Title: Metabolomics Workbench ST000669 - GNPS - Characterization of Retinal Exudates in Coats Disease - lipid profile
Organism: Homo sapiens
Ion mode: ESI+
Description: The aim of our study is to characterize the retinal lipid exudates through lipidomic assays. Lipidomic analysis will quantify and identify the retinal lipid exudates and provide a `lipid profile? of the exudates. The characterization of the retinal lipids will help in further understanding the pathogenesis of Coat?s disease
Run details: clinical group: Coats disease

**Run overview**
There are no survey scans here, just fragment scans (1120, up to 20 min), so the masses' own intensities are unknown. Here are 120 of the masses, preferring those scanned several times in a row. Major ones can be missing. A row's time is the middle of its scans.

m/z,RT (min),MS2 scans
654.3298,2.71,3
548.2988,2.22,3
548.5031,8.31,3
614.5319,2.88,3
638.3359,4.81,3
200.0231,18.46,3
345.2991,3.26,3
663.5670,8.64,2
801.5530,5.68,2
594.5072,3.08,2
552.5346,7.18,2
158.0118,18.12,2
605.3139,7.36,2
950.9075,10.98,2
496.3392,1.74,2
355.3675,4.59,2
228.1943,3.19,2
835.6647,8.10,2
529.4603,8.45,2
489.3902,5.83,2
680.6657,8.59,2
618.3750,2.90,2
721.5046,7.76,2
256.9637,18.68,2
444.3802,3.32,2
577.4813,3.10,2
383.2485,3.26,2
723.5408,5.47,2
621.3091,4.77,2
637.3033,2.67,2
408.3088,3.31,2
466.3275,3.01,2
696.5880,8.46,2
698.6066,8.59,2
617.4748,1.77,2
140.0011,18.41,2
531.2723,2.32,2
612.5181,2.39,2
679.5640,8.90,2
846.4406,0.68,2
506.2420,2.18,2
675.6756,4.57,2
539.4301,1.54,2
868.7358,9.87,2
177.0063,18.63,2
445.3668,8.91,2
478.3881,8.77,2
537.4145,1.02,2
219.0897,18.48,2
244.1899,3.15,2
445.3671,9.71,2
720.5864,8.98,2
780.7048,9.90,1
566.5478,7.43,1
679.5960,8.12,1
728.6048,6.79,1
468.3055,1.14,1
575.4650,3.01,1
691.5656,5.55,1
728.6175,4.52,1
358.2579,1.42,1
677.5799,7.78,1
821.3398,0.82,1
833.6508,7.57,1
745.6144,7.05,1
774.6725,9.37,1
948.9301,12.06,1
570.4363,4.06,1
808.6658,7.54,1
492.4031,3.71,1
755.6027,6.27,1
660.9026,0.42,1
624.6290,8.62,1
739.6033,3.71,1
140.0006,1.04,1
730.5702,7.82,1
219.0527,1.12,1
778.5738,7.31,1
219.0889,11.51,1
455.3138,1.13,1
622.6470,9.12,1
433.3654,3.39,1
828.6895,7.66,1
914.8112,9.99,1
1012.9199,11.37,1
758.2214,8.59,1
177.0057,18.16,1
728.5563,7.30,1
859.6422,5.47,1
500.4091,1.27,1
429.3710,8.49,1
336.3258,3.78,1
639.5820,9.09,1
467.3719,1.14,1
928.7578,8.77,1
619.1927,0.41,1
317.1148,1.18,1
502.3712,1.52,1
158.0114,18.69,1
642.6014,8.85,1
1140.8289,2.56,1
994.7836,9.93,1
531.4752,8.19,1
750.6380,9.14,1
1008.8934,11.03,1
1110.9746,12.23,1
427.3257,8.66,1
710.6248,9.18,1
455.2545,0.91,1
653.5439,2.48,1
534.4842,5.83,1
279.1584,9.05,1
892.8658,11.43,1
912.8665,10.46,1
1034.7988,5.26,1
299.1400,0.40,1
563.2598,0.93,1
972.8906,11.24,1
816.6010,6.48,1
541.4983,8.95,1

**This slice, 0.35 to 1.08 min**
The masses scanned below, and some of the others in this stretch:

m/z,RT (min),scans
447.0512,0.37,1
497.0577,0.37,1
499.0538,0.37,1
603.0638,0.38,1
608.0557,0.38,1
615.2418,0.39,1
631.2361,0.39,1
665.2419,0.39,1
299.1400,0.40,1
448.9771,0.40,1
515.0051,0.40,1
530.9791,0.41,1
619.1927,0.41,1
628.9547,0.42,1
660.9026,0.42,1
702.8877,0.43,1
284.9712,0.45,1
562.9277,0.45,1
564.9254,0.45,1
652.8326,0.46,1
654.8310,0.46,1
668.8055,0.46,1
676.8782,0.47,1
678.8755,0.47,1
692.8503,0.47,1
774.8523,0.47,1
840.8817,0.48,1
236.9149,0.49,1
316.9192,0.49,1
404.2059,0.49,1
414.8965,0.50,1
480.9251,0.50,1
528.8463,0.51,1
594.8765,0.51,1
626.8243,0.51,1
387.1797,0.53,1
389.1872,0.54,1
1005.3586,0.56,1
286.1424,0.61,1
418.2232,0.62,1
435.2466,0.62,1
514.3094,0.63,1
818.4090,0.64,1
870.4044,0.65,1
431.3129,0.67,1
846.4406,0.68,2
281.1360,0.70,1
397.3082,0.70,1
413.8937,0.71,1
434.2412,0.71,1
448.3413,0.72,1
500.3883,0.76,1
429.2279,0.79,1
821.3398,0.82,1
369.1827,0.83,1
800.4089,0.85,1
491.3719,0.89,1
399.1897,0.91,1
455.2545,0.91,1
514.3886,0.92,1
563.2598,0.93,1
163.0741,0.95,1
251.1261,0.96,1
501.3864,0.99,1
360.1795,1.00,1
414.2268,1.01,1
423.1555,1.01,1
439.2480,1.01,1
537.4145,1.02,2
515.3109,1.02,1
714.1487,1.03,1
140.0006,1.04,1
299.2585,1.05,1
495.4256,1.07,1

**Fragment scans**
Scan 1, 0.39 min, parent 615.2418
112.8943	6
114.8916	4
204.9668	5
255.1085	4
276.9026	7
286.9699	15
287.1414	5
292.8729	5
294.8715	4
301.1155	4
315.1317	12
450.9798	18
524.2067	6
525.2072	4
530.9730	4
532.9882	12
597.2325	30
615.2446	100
Likely formula C33H34N4O8 ([M+H]+, ion C33H35N4O8+).

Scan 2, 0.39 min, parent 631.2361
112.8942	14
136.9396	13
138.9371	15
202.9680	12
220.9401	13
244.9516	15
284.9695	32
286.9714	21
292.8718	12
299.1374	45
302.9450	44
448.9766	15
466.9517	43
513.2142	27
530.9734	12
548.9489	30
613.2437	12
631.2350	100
Composition C33H35N4O9+; not identified further. This scan alone may not settle the call. Some main peaks are unassigned, so the spectrum may be mixed.

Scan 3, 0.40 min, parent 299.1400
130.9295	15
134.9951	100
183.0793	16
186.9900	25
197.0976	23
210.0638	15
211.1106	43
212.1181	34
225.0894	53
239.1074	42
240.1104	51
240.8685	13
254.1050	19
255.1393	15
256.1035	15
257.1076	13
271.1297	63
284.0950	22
Ion formula probably C17H19N2O3+. This scan alone may not settle the call.

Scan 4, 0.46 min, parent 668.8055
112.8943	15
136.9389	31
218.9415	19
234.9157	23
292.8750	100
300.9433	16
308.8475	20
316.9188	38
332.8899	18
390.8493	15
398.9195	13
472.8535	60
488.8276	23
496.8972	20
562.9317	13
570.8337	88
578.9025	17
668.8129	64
Likely inorganic or metal-containing ion.

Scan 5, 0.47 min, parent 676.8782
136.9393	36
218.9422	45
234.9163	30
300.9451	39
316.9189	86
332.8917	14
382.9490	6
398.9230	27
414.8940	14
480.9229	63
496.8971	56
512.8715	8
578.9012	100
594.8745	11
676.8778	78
Likely inorganic or metal-containing ion.

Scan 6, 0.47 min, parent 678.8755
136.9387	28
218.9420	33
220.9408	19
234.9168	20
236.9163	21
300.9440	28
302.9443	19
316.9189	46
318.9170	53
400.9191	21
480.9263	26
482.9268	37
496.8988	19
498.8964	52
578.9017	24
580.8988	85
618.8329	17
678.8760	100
Likely inorganic or metal-containing ion.

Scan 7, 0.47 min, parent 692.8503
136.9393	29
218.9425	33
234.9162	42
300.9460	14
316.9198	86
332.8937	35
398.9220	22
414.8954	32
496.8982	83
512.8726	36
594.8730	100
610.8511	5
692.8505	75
Likely inorganic or metal-containing ion.

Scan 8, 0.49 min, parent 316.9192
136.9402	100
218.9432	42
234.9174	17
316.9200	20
Probably not a sample metabolite as such: salt cluster ion, C4H9O8PNaK2+.

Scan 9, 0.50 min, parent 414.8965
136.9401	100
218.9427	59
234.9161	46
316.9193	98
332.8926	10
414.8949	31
Likely inorganic or metal-containing ion.

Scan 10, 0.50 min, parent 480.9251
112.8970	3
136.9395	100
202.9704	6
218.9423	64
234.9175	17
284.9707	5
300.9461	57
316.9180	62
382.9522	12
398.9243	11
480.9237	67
Likely inorganic or metal-containing ion.

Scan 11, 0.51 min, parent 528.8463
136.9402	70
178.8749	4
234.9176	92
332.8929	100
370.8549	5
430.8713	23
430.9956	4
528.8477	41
Likely inorganic or metal-containing ion.

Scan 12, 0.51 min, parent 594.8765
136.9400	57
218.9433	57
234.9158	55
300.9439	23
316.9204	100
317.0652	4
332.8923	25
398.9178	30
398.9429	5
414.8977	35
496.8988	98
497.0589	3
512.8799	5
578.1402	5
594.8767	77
Likely inorganic or metal-containing ion.

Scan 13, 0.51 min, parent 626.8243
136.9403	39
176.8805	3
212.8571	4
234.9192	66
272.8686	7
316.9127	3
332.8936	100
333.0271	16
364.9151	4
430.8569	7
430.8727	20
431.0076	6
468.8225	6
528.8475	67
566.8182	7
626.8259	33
Likely inorganic or metal-containing ion.

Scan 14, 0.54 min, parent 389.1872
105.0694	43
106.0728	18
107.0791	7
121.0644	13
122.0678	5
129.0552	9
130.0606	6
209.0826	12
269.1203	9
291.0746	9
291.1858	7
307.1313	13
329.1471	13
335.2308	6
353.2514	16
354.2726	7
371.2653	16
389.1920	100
Fragments with one fitting formula: 129.0552 C6H9O3+, 105.0694 C8H9+. No confident formula. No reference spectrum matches.

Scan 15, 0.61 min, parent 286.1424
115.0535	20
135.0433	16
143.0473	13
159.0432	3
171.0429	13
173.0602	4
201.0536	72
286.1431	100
Level 2: Piperine | C17H19NO3 | [M+H]+ | O=C(C=CC=Cc1ccc2c(c1)OCO2)N1CCCCC1. Compound class: Alkaloids and derivatives.
Assigned peaks:
115.0535 C9H7+ (loss of C8H13NO3)
135.0433 C8H7O2+ (loss of C9H13NO)
159.0432 C10H7O2+ (loss of C7H13NO)
171.0429 C11H7O2+ (loss of C6H13NO)
173.0602 C11H9O2+ (*C=CC=Cc1ccc2c(c1)OCO2)
201.0536 C12H9O3+ (*C(=O)C=CC=Cc1ccc2c(c1)OCO2)
286.1431 precursor

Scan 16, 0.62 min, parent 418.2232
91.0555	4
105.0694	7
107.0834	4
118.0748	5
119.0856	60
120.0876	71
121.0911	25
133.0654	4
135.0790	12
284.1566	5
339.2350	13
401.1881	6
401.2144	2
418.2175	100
Fragments with one fitting formula: 119.0856 C9H11+, 105.0694 C8H9+. No confident formula. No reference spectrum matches.

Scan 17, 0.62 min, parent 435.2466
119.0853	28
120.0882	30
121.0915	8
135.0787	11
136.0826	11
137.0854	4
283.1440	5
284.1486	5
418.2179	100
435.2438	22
Fragments with one fitting formula: 119.0853 C9H11+. No confident formula. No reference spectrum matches.

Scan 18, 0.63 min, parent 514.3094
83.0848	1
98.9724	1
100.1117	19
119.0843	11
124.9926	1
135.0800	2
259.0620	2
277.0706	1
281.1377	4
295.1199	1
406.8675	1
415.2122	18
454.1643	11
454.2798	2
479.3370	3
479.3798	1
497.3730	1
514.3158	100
Fragments with one fitting formula: 100.1117 C6H14N+, 83.0848 C6H11+. No confident formula. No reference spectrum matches.

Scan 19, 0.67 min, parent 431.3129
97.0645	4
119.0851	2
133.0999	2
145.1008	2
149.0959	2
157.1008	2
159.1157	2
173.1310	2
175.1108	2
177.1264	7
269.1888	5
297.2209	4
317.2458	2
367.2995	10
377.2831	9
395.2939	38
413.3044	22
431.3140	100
[M+H]+ of C27H42O4; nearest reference CC(CCCC(C)C1CCC2C3C(O)CC4=CC(=O)CCC4(C)C3CCC12C)C(=O)O, or a close isomer. The isomer CC(CCCC(C)C1CCC2C3C(O)C=C4CC(=O)CCC4(C)C3CCC12C)C(=O)O fits about as well. Compound class: Lipids and lipid-like molecules > Steroids and steroid derivatives.
Assigned peaks:
97.0645 C6H9O+
119.0851 C9H11+
133.0999 C10H13+
145.1008 C11H13+
149.0959 C10H13O+
157.1008 C12H13+
159.1157 C12H15+
173.1310 C13H17+
175.1108 C12H15O+
177.1264 C12H17O+
269.1888 C19H25O+ (loss of C8H18O3)
297.2209 C21H29O+ (loss of C6H14O3)
317.2458 C21H33O2+ (loss of C6H10O2)
367.2995 C26H39O+ (loss of CH2O2 + H2O)
377.2831 C27H37O+ (loss of 3 H2O)
395.2939 C27H39O2+ (loss of 2 H2O)
413.3044 C27H41O3+ (loss of H2O)
431.3140 precursor

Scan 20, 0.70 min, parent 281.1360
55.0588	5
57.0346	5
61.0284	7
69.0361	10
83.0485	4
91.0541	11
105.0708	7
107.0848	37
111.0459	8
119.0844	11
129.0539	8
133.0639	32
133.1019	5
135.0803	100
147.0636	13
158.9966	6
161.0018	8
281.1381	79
Composition C15H21O5+; not identified further.
Assigned peaks:
61.0284 C2H5O2+
91.0541 C7H7+ (loss of C8H14O5)
105.0708 C8H9+ (loss of C7H12O5)
107.0848 C8H11+ (loss of C7H10O5)
119.0844 C9H11+ (loss of C6H10O5)
129.0539 C6H9O3+ (loss of C9H12O2)
133.0639 C9H9O+ (loss of C6H12O4)
133.1019 C10H13+ (loss of C5H8O5)
135.0803 C9H11O+ (loss of C6H10O4)
281.1381 precursor

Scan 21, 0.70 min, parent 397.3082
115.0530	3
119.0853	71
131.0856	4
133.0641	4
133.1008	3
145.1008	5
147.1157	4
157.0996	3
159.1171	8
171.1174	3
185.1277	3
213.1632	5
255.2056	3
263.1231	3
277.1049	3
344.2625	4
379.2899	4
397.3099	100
Ranked ion formulas (unconfirmed): C27H41O2+ 0.74. Under C27H41O2+: assigned product ions: 213.1632 C16H21+, 171.1174 C13H15+, 159.1171 C12H15+, 147.1157 C11H15+, 145.1008 C11H13+, 133.1008 C10H13+, 133.0641 C9H9O+, 131.0856 C10H11+, 119.0853 C9H11+. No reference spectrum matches.

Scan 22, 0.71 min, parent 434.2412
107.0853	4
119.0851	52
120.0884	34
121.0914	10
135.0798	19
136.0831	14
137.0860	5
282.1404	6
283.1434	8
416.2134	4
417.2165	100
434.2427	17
Losses from the precursor: NH3 to 417.2165. Ranked ion formulas (unconfirmed): C26H32N3O3+ 0.63; C24H33N3NaO3+ 0.08. Top candidate: [M+H]+ of C26H31N3O3. Under C26H32N3O3+: assigned ions: 417.2165 C26H29N2O3+, 283.1434 C17H19N2O2+, 135.0798 C9H11O+, 119.0851 C9H11+. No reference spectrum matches.

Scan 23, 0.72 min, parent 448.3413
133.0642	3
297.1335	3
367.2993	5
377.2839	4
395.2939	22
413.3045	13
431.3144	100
Comes out with scan 19, and the two masses fit one molecule, C27H42O4, as [M+H]+ there and [M+NH4]+ here. The ion is then C27H46NO4+.
Assigned peaks:
367.2993 C26H39O+
377.2839 C27H37O+
395.2939 C27H39O2+ (loss of 2 H2O + NH3)
413.3045 C27H41O3+ (loss of H2O + NH3)
431.3144 C27H43O4+ (loss of NH3)

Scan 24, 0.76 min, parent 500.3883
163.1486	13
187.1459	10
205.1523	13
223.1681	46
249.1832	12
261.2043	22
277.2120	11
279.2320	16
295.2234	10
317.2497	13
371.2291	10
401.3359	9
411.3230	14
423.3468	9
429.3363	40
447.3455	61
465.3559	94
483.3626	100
Losses from the precursor: NH3 to 483.3626. Fragments with one fitting formula: 163.1486 C12H19+. No confident formula. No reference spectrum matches.

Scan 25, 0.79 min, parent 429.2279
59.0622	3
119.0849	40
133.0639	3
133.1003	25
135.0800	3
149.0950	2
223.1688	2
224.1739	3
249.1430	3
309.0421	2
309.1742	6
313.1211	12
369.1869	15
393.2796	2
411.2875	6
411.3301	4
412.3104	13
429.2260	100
Ion formula probably C25H33O6+.
Assigned peaks:
119.0849 C9H11+
133.0639 C9H9O+
133.1003 C10H13+
135.0800 C9H11O+
149.0950 C10H13O+
223.1688 C14H23O2+
313.1211 C22H17O2+
429.2260 precursor
Possible structures for C25H32O6 [M+H]+ (probability):
Cc1ccc(C2OC3COC(c4ccc(C(C)C)cc4)OC3C(C(O)CO)O2)cc1C: 0.12
Cc1ccc(C2OCC3OC(c4ccc(C(C)C)cc4)OC(C(O)CO)C3O2)cc1C: 0.06
other: 0.82

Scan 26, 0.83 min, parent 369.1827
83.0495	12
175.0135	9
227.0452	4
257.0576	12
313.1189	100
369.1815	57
Ion formula probably C21H25N2O4+.
Assigned peaks:
83.0495 C5H7O+
227.0452 C12H7N2O3+ (loss of C9H18O)
313.1189 C17H17N2O4+ (loss of C4H8)
369.1815 precursor

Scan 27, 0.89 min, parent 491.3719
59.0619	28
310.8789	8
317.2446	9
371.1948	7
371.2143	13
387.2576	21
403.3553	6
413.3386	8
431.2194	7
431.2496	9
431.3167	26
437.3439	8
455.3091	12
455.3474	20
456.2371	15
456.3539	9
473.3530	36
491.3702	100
Ion formula probably C30H51O5+.

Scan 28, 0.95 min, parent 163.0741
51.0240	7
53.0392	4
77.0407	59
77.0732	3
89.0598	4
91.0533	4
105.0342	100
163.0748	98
Composition C10H11O2+; not identified further.
Assigned peaks:
51.0240 C4H3+ (loss of C6H8O2)
91.0533 C7H7+ (loss of C3H4O2)
105.0342 C7H5O+ (loss of C3H6O)
163.0748 precursor
Possible structures (probability):
Allyl benzoate, C=CCOC(=O)c1ccccc1 as [M+H]+: 0.28
Benzoylacetone, CC(=O)CC(=O)c1ccccc1 as [M+H]+: 0.07
cyclopropyl benzoate, O=C(OC1CC1)c1ccccc1 as [M+H]+: 0.04
3-hydroxypropyl benzoate, O=C(OCCCO)c1ccccc1 as [M+H-H2O]+: 0.03
2-hydroxypropyl benzoate, CC(O)COC(=O)c1ccccc1 as [M+H-H2O]+: 0.03
other: 0.55

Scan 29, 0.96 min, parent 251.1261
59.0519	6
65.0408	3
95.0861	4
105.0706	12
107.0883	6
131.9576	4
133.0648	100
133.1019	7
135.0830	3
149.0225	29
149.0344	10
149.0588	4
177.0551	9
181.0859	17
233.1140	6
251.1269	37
Likely formula C14H18O4 ([M+H]+, ion C14H19O4+). Class: Benzene and substituted derivatives.
Assigned peaks:
95.0861 C7H11+ (loss of C7H8O4)
105.0706 C8H9+ (loss of C6H10O4)
133.0648 C9H9O+ (loss of C5H10O3)
133.1019 C10H13+ (loss of C4H6O4)
149.0225 C8H5O3+ (loss of C6H14O)
149.0588 C9H9O2+ (loss of C5H10O2)
177.0551 C10H9O3+ (loss of C4H10O)
181.0859 C10H13O3+ (loss of C4H6O)
251.1269 precursor

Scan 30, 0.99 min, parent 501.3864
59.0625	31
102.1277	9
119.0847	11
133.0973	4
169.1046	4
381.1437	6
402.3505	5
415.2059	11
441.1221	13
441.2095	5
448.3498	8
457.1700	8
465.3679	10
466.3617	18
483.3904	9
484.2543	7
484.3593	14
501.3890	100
Losses from the precursor: NH3 to 484.3593, 2 H2O to 465.3679. Fragments with one fitting formula: 119.0847 C9H11+, 102.1277 C6H16N+. No confident formula. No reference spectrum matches.

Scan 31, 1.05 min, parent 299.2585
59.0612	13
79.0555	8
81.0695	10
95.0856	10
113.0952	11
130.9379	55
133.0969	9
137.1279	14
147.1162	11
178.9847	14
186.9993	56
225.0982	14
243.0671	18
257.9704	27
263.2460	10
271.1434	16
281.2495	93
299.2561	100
Composition C18H35O3+; not identified further. This scan alone may not settle the call.

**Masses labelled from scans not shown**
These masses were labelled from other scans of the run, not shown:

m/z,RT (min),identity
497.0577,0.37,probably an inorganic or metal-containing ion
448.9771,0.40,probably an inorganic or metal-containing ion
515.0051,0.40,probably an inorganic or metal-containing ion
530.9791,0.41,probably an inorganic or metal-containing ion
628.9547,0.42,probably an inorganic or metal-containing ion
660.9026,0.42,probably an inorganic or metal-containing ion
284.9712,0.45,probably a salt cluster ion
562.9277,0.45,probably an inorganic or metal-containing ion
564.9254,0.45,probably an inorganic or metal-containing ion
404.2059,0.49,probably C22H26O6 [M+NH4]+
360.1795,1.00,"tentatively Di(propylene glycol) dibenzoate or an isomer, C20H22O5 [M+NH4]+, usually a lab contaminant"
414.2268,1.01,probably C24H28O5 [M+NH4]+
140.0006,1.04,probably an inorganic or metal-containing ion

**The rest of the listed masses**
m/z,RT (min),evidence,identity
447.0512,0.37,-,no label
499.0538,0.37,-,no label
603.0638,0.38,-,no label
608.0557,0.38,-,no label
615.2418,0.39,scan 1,probably C33H34N4O8 [M+H]+
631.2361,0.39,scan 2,probably C33H35N4O9+ (the spectrum may be mixed)
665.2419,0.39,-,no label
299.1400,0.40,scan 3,tentatively C17H19N2O3+
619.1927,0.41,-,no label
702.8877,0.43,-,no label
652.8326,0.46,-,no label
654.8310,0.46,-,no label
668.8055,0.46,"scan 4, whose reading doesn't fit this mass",no label
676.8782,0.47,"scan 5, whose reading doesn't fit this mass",no label
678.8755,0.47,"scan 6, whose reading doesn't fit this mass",no label
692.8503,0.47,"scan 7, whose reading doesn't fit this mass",no label
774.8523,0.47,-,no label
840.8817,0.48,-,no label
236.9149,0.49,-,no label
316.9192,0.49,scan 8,probably a salt cluster ion
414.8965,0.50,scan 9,probably an inorganic or metal-containing ion
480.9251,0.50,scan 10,probably an inorganic or metal-containing ion
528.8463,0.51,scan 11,probably an inorganic or metal-containing ion
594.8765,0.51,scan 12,probably an inorganic or metal-containing ion
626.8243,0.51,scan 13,probably an inorganic or metal-containing ion
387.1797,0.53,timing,probably [M+H]+ of the molecule that gives 404.2059 (C22H26O6)
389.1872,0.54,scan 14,no label
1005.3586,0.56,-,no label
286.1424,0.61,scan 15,"putatively Piperine, C17H19NO3 [M+H]+"
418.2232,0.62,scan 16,no label
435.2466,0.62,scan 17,no label
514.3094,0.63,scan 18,no label
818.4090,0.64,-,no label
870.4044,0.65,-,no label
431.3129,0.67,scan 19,"tentatively CC(CCCC(C)C1CCC2C3C(O)CC4=CC(=O)CCC4(C)C3CCC12C)C(=O)O or an isomer, C27H42O4 [M+H]+"
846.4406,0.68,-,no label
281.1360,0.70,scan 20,C15H21O5+
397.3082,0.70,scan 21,no label
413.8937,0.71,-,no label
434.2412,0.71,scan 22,no label
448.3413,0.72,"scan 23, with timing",probably [M+NH4]+ of the molecule that gives 431.3129 (C27H42O4)
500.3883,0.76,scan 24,no label
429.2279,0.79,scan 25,tentatively C25H33O6+
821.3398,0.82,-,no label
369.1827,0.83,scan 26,tentatively C21H25N2O4+
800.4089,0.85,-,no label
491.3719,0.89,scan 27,tentatively C30H51O5+
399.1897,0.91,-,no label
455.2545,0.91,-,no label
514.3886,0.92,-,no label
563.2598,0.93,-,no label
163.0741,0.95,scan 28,C10H11O2+
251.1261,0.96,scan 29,probably C14H18O4 [M+H]+
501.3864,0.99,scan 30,no label
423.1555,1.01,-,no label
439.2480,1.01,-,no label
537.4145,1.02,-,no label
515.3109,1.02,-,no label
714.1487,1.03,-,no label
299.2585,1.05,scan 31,probably C18H35O3+
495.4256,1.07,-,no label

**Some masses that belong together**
- At 0.49 min, 2 masses probably come from one molecule, C22H26O6: 404.2059 [M+NH4]+ and 387.1797 [M+H]+.
- At 0.67 min, 2 masses probably come from one molecule, tentatively CC(CCCC(C)C1CCC2C3C(O)CC4=CC(=O)CCC4(C)C3CCC12C)C(=O)O or an isomer (C27H42O4): 431.3129 [M+H]+ and 448.3413 [M+NH4]+.